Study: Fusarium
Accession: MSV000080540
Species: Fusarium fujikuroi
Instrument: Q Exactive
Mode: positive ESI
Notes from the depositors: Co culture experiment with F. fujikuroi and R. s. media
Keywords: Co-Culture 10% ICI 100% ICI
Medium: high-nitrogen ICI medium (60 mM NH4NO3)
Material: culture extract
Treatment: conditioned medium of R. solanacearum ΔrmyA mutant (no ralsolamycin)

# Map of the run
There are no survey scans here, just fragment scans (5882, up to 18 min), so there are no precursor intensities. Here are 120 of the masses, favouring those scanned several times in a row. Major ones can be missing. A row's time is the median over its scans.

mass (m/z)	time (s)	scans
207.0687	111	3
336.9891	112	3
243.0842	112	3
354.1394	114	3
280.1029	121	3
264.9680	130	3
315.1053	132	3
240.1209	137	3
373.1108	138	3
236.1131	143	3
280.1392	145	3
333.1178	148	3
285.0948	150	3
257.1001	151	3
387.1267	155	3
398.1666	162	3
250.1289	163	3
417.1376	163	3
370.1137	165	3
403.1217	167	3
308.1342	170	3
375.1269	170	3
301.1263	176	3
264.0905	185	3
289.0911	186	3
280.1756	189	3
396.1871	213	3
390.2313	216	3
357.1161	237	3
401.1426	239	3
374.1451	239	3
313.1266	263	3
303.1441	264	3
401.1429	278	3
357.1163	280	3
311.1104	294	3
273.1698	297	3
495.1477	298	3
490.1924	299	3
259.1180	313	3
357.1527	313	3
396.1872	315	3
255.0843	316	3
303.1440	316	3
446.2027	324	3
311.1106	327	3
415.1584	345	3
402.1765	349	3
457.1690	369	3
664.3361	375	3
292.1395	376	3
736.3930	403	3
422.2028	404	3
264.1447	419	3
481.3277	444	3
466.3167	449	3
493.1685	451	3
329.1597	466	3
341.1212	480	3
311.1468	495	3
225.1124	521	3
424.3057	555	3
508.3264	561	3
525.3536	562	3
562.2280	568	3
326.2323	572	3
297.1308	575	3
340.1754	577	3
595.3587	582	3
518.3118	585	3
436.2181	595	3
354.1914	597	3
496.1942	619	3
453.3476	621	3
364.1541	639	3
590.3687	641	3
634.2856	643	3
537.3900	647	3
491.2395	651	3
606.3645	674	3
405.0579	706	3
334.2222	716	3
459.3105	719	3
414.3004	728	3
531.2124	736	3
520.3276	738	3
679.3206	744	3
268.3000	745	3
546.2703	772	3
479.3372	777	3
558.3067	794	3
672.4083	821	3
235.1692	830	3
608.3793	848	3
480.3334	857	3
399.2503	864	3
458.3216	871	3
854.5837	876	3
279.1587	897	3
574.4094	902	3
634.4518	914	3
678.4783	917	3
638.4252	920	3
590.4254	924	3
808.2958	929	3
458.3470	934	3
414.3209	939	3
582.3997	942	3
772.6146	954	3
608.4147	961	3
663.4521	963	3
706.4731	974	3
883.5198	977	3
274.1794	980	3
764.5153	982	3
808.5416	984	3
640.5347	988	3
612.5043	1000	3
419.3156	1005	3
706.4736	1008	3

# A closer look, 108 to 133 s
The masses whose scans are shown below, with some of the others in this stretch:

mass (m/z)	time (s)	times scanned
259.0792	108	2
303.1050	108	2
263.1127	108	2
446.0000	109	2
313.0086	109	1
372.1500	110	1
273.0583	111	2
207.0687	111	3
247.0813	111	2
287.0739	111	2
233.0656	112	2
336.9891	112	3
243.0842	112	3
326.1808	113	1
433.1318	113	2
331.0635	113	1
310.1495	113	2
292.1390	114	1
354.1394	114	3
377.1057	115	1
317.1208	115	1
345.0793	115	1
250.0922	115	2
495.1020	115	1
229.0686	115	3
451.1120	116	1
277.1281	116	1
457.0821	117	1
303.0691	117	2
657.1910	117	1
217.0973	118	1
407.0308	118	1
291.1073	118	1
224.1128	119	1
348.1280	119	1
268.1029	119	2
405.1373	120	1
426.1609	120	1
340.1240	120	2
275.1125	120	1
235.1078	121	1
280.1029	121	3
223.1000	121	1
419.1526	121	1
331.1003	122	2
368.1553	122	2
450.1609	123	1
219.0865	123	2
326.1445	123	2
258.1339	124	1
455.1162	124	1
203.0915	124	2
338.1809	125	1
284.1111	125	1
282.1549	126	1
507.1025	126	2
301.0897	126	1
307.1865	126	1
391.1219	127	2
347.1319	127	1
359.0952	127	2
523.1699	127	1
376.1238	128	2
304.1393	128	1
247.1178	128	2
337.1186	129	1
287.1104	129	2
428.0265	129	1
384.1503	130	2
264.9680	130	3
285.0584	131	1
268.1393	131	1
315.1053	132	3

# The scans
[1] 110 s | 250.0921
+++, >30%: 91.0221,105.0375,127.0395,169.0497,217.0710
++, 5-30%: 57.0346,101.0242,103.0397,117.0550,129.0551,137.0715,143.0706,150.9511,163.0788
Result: By mass alone: 117.0550 C5H9O3+, 103.0397 C4H7O3+, 101.0242 C4H5O3+, 57.0346 C3H5O+. No formula scored well. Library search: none.

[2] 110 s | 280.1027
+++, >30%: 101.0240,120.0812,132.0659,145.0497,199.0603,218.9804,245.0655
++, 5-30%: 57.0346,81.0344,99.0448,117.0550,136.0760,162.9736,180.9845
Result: Ion formula probably C10H18NO8+. Confidence 0.55.
Peak formulas, by exact mass: 245.0655 C10H13O7+ loss of H2O + NH3 | 199.0603 C9H11O5+ | 145.0497 C6H9O4+ loss of C4H9NO4 | 136.0760 C8H10NO+ | 132.0659 C5H10NO3+ loss of C5H8O5 | 120.0812 C8H10N+ | 117.0550 C5H9O3+ loss of C5H9NO5 | 101.0240 C4H5O3+ loss of C6H13NO5 | 99.0448 C5H7O2+ loss of C5H11NO6 | 81.0344 C5H5O+ loss of C5H13NO7 | 57.0346 C3H5O+

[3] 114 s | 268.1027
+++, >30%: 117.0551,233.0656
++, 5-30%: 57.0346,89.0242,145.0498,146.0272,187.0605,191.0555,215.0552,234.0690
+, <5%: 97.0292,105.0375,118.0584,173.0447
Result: Ion formula probably C9H18NO8+. This ion alone may not settle the call. Confidence 0.70.
Peak formulas, by exact mass: 233.0656 C9H13O7+ loss of H2O + NH3 | 215.0552 C9H11O6+ loss of 2 H2O + NH3 | 191.0555 C7H11O6+ loss of C2H7NO2 | 187.0605 C8H11O5+ | 173.0447 C7H9O5+ | 145.0498 C6H9O4+ loss of C3H9NO4 | 117.0551 C5H9O3+ loss of C4H9NO5 | 89.0242 C3H5O3+ loss of C6H13NO5 | 57.0346 C3H5O+

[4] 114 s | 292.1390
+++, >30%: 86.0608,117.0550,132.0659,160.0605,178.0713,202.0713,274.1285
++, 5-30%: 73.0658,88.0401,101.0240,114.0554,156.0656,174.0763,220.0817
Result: C12H22NO7+; most likely C12H21NO7 as [M+H]+. No structure assigned. Confidence 1.00. Likely class: Carboxylic acids and derivatives.
Peak formulas, by exact mass: 274.1285 C12H20NO6+ loss of H2O | 220.0817 C8H14NO6+ loss of C4H8O | 202.0713 C8H12NO5+ loss of C4H10O2 | 178.0713 C6H12NO5+ loss of C6H10O2 | 174.0763 C7H12NO4+ loss of C5H10O3 | 160.0605 C6H10NO4+ loss of C6H12O3 | 156.0656 C7H10NO3+ loss of C5H12O4 | 132.0659 C5H10NO3+ loss of C7H12O4 | 117.0550 C5H9O3+ loss of C7H13NO4 | 114.0554 C5H8NO2+ loss of C7H14O5 | 101.0240 C4H5O3+ loss of C8H17NO4 | 88.0401 C3H6NO2+ | 86.0608 C4H8NO+ | 73.0658 C4H9O+

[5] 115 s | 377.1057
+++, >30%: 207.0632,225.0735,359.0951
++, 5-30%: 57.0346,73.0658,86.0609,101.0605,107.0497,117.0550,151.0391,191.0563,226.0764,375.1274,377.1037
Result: Ion formula probably C13H22NaO11+. This ion alone may not settle the call. Confidence 0.70.
Peak formulas, by exact mass: 377.1037 C13H22NaO11+ (precursor) | 359.0951 C13H20NaO10+ loss of H2O | 225.0735 C9H14NaO5+ loss of C4H8O6 | 207.0632 C9H12NaO4+ loss of C4H10O7 | 191.0563 C7H11O6+ loss of C6H11NaO5 | 151.0391 C8H7O3+ | 117.0550 C5H9O3+ | 107.0497 C7H7O+ | 101.0605 C5H9O2+ | 73.0658 C4H9O+ | 57.0346 C3H5O+

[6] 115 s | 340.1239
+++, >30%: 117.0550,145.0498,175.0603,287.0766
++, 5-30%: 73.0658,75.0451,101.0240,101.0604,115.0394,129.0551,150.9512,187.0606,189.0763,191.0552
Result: C12H22NO10+; most likely C12H18O10 as [M+NH4]+. No structure assigned. Confidence 0.96.
Peak formulas, by exact mass: 287.0766 C12H15O8+ loss of 2 H2O + NH3 | 191.0552 C7H11O6+ loss of C5H11NO4 | 189.0763 C8H13O5+ loss of C4H9NO5 | 187.0606 C8H11O5+ loss of C4H11NO5 | 175.0603 C7H11O5+ loss of C5H11NO5 | 145.0498 C6H9O4+ loss of C6H13NO6 | 129.0551 C6H9O3+ | 117.0550 C5H9O3+ | 115.0394 C5H7O3+ | 101.0604 C5H9O2+ | 101.0240 C4H5O3+ | 75.0451 C3H7O2+ | 73.0658 C4H9O+

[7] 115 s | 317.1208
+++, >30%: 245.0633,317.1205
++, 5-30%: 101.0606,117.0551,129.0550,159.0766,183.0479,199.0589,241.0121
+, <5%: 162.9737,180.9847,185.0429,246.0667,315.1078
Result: By mass alone: 159.0766 C6H11N2O3+, 117.0551 C5H9O3+, 101.0606 C5H9O2+. No formula scored well. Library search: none.

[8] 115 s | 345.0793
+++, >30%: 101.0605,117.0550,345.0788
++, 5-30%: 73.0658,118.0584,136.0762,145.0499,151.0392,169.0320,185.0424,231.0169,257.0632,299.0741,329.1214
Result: Ion formula probably C12H18NaO10+. Confidence 0.56.
Peak formulas, by exact mass: 345.0788 C12H18NaO10+ (precursor) | 299.0741 C11H16NaO8+ loss of CH2O2 | 257.0632 C9H14NaO7+ loss of C3H4O3 | 185.0424 C6H10NaO5+ loss of C6H8O5 | 151.0392 C8H7O3+ | 145.0499 C6H9O4+ | 117.0550 C5H9O3+ | 101.0605 C5H9O2+ | 73.0658 C4H9O+

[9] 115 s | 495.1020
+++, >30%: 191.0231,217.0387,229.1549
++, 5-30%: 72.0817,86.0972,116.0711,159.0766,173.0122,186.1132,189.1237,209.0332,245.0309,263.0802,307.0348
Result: By mass alone: 159.0766 C6H11N2O3+, 116.0711 C5H10NO2+, 86.0972 C5H12N+, 72.0817 C4H10N+. Commonly read as 86.0972 (leucine or isoleucine immonium), though other structures fit. No formula scored well. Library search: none.

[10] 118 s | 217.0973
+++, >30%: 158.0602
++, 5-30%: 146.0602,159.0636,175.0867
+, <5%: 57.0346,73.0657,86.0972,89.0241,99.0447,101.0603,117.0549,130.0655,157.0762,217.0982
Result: The ion is C12H13N2O2+. Confidence 1.00.
Possible structures (probability): Bacilsubteramide A, CC(=O)NCCC1(O)C(=O)Nc2ccccc21 as [M+H-H2O]+ 0.17 | CC(=O)NCC=C1C(=O)Nc2ccccc21 as [M+H]+ (in silico) 0.03 | none of these 0.80
Peak formulas, by exact mass: 217.0982 C12H13N2O2+ (precursor) | 175.0867 C10H11N2O+ loss of C2H2O | 158.0602 C10H8NO+ loss of C2H5NO | 157.0762 C10H9N2+ loss of C2H4O2 | 146.0602 C9H8NO+ loss of C3H5NO

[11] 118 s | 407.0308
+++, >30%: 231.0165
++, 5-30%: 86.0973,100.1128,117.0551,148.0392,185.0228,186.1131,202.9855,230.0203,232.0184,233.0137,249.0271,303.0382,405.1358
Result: By mass alone: 117.0551 C5H9O3+, 100.1128 C6H14N+, 86.0973 C5H12N+. Candidate ion formulas, none certain: C14H16ClN2O8S+, score 0.11. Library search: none.

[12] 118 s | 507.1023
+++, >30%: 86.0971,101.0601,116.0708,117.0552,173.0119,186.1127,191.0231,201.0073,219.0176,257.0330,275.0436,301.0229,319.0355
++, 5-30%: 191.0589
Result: By mass alone: 117.0552 C5H9O3+, 116.0708 C5H10NO2+, 86.0971 C5H12N+. Commonly read as 86.0971 (leucine or isoleucine immonium), though other structures fit. No formula scored well. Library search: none.

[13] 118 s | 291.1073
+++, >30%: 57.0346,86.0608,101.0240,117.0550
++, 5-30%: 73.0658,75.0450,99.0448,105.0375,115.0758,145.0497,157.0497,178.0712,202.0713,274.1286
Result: Ion formula probably C12H19O8+. Confidence 0.72.
Peak formulas, by exact mass: 157.0497 C7H9O4+ loss of C5H10O4 | 145.0497 C6H9O4+ loss of C6H10O4 | 117.0550 C5H9O3+ loss of C7H10O5 | 115.0758 C6H11O2+ loss of C6H8O6 | 101.0240 C4H5O3+ loss of C8H14O5 | 99.0448 C5H7O2+ loss of C7H12O6 | 75.0450 C3H7O2+ | 73.0658 C4H9O+ | 57.0346 C3H5O+

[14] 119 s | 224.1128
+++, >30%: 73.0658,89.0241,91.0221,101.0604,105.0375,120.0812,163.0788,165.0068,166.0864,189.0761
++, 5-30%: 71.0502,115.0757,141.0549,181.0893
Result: C8H18NO6+; most likely C8H14O6 as [M+NH4]+. No structure assigned. Much of the strong signal is not assigned to this ion.

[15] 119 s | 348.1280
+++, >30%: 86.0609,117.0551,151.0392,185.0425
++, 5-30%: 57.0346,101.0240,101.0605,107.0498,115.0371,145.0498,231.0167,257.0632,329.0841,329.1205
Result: Ion formula probably C12H23NNaO9+. This ion alone may not settle the call. Confidence 0.87.
Peak formulas, by exact mass: 257.0632 C9H14NaO7+ loss of C3H9NO2 | 185.0425 C6H10NaO5+ loss of C6H13NO4 | 151.0392 C8H7O3+ | 145.0498 C6H9O4+ | 117.0551 C5H9O3+ | 115.0371 C3H8NaO3+ | 107.0498 C7H7O+ | 101.0605 C5H9O2+ | 101.0240 C4H5O3+ | 86.0609 C4H8NO+ | 57.0346 C3H5O+

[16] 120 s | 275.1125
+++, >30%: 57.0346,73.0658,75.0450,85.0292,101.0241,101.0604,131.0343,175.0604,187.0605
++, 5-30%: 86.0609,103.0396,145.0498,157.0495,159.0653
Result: The ion is C12H19O7+. Confidence 0.92.
Peak formulas, by exact mass: 187.0605 C8H11O5+ loss of C4H8O2 | 175.0604 C7H11O5+ loss of C5H8O2 | 159.0653 C7H11O4+ loss of C5H8O3 | 157.0495 C7H9O4+ loss of C5H10O3 | 145.0498 C6H9O4+ loss of C6H10O3 | 131.0343 C5H7O4+ loss of C7H12O3 | 103.0396 C4H7O3+ loss of C8H12O4 | 101.0604 C5H9O2+ loss of C7H10O5 | 101.0241 C4H5O3+ loss of C8H14O4 | 85.0292 C4H5O2+ loss of C8H14O5 | 75.0450 C3H7O2+ | 73.0658 C4H9O+ | 57.0346 C3H5O+

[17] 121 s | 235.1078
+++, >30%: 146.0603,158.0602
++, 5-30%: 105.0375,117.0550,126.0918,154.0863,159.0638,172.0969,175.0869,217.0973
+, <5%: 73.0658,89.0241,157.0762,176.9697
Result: Tentatively Bacilsubteramide A, CC(=O)NCCC1(O)C(=O)Nc2ccccc21 (C12H14N2O3, [M+H]+). Confidence 0.69.
Possible structures for C12H14N2O3 [M+H]+ (probability): Bacilsubteramide A, CC(=O)NCCC1(O)C(=O)Nc2ccccc21 0.69 | none of these 0.31
Peak formulas, by exact mass: 217.0973 C12H13N2O2+ loss of H2O | 175.0869 C10H11N2O+ loss of C2H4O2 | 158.0602 C10H8NO+ loss of C2H7NO2 | 157.0762 C10H9N2+ loss of C2H6O3 | 154.0863 C8H12NO2+ loss of C4H3NO | 146.0603 C9H8NO+ loss of C3H7NO2 | 126.0918 C7H12NO+ loss of C5H3NO2 | 117.0550 C5H9O3+ loss of C7H6N2

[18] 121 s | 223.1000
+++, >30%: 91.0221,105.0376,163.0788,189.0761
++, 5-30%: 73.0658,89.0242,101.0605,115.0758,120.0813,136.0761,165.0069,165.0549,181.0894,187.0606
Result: Neutral losses: C2H2O to 181.0894, C2H4O2 to 163.0788. By mass alone: 120.0813 C8H10N+, 101.0605 C5H9O2+, 89.0242 C3H5O3+, 73.0658 C4H9O+. Candidate ion formulas, none certain: C9H19O4S+, score 0.49. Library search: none.

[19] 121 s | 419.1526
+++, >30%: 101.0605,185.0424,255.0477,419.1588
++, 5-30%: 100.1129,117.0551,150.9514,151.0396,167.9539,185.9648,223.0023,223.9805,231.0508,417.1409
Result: By mass alone: 117.0551 C5H9O3+, 101.0605 C5H9O2+, 100.1129 C6H14N+. No formula scored well. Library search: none.

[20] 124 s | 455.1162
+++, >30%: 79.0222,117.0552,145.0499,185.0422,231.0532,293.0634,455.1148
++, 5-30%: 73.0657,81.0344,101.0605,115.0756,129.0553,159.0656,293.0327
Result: Neutral losses: C6H10O5 to 293.0634. By mass alone: 117.0552 C5H9O3+, 101.0605 C5H9O2+, 81.0344 C5H5O+, 73.0657 C4H9O+. Candidate ion formulas, none certain: C16H27N2O9S2+, score 0.13. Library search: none.

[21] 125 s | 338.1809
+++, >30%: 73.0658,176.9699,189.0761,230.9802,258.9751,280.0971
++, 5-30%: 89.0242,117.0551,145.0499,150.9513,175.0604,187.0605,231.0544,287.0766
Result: By mass alone: 117.0551 C5H9O3+, 89.0242 C3H5O3+, 73.0658 C4H9O+. No formula scored well. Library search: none.

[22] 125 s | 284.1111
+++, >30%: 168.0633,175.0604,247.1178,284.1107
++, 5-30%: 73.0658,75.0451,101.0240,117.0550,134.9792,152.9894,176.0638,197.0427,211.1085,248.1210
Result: Ion formula probably C11H19NNaO6+. This ion alone may not settle the call. Confidence 0.57.
Peak formulas, by exact mass: 284.1107 C11H19NNaO6+ (precursor) | 247.1178 C11H19O6+ loss of NNa | 197.0427 C7H10NaO5+ loss of C4H9NO | 175.0604 C7H11O5+ loss of C4H8NNaO | 168.0633 C6H11NNaO3+ loss of C5H8O3 | 117.0550 C5H9O3+ loss of C6H10NNaO3 | 101.0240 C4H5O3+ loss of C7H14NNaO3 | 75.0451 C3H7O2+ | 73.0658 C4H9O+

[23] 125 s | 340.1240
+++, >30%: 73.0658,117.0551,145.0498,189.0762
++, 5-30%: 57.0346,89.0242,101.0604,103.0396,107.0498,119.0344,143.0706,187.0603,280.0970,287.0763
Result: C12H22NO10+; most likely C12H18O10 as [M+NH4]+. No structure assigned. A better scan would help confirm this. Confidence 0.78.
Peak formulas, by exact mass: 287.0763 C12H15O8+ loss of 2 H2O + NH3 | 189.0762 C8H13O5+ loss of C4H9NO5 | 187.0603 C8H11O5+ loss of C4H11NO5 | 145.0498 C6H9O4+ loss of C6H13NO6 | 119.0344 C4H7O4+ | 117.0551 C5H9O3+ | 107.0498 C7H7O+ | 103.0396 C4H7O3+ | 101.0604 C5H9O2+ | 89.0242 C3H5O3+ | 73.0658 C4H9O+ | 57.0346 C3H5O+

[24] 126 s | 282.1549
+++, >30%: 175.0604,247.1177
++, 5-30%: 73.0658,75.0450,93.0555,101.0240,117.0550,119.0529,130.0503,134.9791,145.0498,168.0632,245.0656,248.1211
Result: C11H24NO7+; most likely C11H20O7 as [M+NH4]+. No structure assigned. Confidence 0.98.
Peak formulas, by exact mass: 247.1177 C11H19O6+ loss of H2O + NH3 | 145.0498 C6H9O4+ | 117.0550 C5H9O3+ loss of C6H15NO4 | 101.0240 C4H5O3+ | 93.0555 C3H9O3+ loss of C8H15NO4 | 75.0450 C3H7O2+ | 73.0658 C4H9O+

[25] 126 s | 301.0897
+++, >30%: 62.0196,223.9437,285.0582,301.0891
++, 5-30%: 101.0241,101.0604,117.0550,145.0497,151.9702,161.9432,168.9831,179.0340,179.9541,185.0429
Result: By mass alone: 117.0550 C5H9O3+, 101.0241 C4H5O3+. No formula scored well. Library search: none.

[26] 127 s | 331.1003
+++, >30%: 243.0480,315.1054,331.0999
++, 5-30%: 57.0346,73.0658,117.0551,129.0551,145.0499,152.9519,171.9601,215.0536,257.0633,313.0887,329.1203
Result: By mass alone: 117.0551 C5H9O3+, 73.0658 C4H9O+, 57.0346 C3H5O+. No formula scored well. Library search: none.

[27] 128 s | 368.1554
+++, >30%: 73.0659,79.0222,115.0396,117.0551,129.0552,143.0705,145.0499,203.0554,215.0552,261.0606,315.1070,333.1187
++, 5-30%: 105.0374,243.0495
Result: Ion formula probably C14H26NO10+. Confidence 0.75.
Peak formulas, by exact mass: 333.1187 C14H21O9+ loss of H2O + NH3 | 315.1070 C14H19O8+ loss of 2 H2O + NH3 | 203.0554 C8H11O6+ loss of C6H15NO4 | 145.0499 C6H9O4+ | 129.0552 C6H9O3+ | 117.0551 C5H9O3+ | 115.0396 C5H7O3+ | 73.0659 C4H9O+

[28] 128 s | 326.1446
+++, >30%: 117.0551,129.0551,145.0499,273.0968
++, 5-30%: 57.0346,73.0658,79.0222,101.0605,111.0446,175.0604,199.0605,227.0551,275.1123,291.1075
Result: C12H24NO9+; most likely C12H20O9 as [M+NH4]+. No structure assigned. Confidence 0.86.
Peak formulas, by exact mass: 291.1075 C12H19O8+ loss of H2O + NH3 | 273.0968 C12H17O7+ loss of 2 H2O + NH3 | 227.0551 C10H11O6+ | 199.0605 C9H11O5+ | 175.0604 C7H11O5+ loss of C5H13NO4 | 145.0499 C6H9O4+ loss of C6H15NO5 | 129.0551 C6H9O3+ loss of C6H15NO6 | 117.0551 C5H9O3+ | 111.0446 C6H7O2+ | 101.0605 C5H9O2+ | 73.0658 C4H9O+ | 57.0346 C3H5O+

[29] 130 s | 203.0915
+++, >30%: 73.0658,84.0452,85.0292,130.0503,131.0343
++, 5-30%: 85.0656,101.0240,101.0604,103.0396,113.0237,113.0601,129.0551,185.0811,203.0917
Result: Ion formula probably C9H15O5+. This ion alone may not settle the call. Confidence 0.66.
Peak formulas, by exact mass: 203.0917 C9H15O5+ (precursor) | 185.0811 C9H13O4+ loss of H2O | 131.0343 C5H7O4+ loss of C4H8O | 129.0551 C6H9O3+ loss of C3H6O2 | 113.0601 C6H9O2+ loss of C3H6O3 | 113.0237 C5H5O3+ loss of C4H10O2 | 103.0396 C4H7O3+ loss of C5H8O2 | 101.0604 C5H9O2+ loss of C4H6O3 | 101.0240 C4H5O3+ loss of C5H10O2 | 85.0656 C5H9O+ loss of C4H6O4 | 85.0292 C4H5O2+ loss of C5H10O3 | 73.0658 C4H9O+ loss of C5H6O4

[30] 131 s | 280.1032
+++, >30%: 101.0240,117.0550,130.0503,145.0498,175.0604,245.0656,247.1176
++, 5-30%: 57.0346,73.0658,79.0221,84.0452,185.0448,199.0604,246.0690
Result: Ion formula probably C10H18NO8+. Confidence 0.82.
Peak formulas, by exact mass: 245.0656 C10H13O7+ loss of H2O + NH3 | 199.0604 C9H11O5+ | 185.0448 C8H9O5+ | 175.0604 C7H11O5+ loss of C3H7NO3 | 145.0498 C6H9O4+ loss of C4H9NO4 | 117.0550 C5H9O3+ loss of C5H9NO5 | 101.0240 C4H5O3+ loss of C6H13NO5 | 73.0658 C4H9O+ | 57.0346 C3H5O+

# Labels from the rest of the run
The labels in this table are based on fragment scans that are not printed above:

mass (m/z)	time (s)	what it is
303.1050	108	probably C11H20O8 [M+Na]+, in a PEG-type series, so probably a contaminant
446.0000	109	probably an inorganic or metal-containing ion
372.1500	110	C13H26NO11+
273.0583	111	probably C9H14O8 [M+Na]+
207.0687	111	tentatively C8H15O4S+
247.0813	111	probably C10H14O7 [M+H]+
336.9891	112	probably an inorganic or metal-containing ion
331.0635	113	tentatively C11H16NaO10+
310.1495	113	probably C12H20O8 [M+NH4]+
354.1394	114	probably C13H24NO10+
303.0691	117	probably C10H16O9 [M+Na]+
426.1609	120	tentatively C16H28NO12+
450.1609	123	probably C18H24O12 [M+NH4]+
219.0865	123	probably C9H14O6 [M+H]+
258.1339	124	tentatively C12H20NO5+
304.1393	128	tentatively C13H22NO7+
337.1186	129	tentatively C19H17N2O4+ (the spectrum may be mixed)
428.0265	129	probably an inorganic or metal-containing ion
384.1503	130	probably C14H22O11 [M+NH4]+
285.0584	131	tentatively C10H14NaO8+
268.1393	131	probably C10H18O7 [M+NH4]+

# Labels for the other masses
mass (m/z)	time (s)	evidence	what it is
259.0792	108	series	probably an ethoxylated polymer, in a series with steps of C2H4O
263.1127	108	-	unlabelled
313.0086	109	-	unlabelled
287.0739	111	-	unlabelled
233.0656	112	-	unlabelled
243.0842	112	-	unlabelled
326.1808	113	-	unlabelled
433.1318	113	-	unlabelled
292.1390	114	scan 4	probably C12H21NO7 [M+H]+
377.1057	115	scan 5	tentatively C13H22NaO11+
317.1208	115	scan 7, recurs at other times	unlabelled (perhaps background, or a peak's tail)
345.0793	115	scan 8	tentatively C12H18NaO10+
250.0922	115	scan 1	unlabelled
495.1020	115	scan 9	unlabelled
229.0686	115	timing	probably [M+Na]+ of the molecule that gives 224.1128 (C8H14O6)
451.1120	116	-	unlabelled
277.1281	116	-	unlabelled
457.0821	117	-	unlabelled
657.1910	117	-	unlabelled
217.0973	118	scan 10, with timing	probably [M+H-H2O]+ of the molecule that gives 235.1078 (tentatively Bacilsubteramide A)
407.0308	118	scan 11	unlabelled
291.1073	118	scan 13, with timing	probably [M+H-H2O]+ of the molecule that gives 326.1445 (C12H20O9)
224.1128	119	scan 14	probably C8H14O6 [M+NH4]+ (the spectrum may be mixed)
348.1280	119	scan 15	tentatively C12H23NNaO9+
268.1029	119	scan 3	tentatively C9H18NO8+
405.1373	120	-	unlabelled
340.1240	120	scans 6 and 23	probably C12H18O10 [M+NH4]+
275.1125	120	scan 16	C12H19O7+
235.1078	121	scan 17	tentatively Bacilsubteramide A, C12H14N2O3 [M+H]+
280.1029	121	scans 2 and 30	tentatively C10H18NO8+
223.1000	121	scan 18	unlabelled
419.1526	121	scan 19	unlabelled
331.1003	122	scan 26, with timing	probably [M+Na]+ of the molecule that gives 326.1445 (C12H20O9)
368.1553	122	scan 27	tentatively C14H26NO10+
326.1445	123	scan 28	probably C12H20O9 [M+NH4]+
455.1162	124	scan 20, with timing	probably [M+Na]+ of the molecule that gives 450.1609 (C18H24O12)
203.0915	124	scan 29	tentatively C9H15O5+
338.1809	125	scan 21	unlabelled
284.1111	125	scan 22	tentatively C11H19NNaO6+
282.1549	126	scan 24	probably C11H20O7 [M+NH4]+
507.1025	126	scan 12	unlabelled
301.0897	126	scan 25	unlabelled
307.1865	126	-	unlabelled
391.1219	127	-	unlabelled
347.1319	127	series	probably an ethoxylated polymer, in a series with steps of C2H4O
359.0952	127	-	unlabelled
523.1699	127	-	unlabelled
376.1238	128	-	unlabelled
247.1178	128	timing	probably [M+H-H2O]+ of the molecule that gives 282.1549 (C11H20O7)
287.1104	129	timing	probably [M+Na]+ of the molecule that gives 282.1549 (C11H20O7)
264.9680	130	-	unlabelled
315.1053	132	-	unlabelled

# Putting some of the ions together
- At 119 s, 2 masses probably come from one molecule, C8H14O6: 224.1128 [M+NH4]+ and 229.0686 [M+Na]+.
- At 121 s, 2 masses probably come from one molecule, tentatively Bacilsubteramide A (C12H14N2O3): 235.1078 [M+H]+ and 217.0973 [M+H-H2O]+.
- At 123 s, 2 masses probably come from one molecule, C18H24O12: 450.1609 [M+NH4]+ and 455.1162 [M+Na]+.
- At 123 s, 3 masses probably come from one molecule, C12H20O9: 326.1445 [M+NH4]+, 331.1003 [M+Na]+ and 291.1073 [M+H-H2O]+.
- At 126 s, 3 masses probably come from one molecule, C11H20O7: 282.1549 [M+NH4]+, 287.1104 [M+Na]+ and 247.1178 [M+H-H2O]+.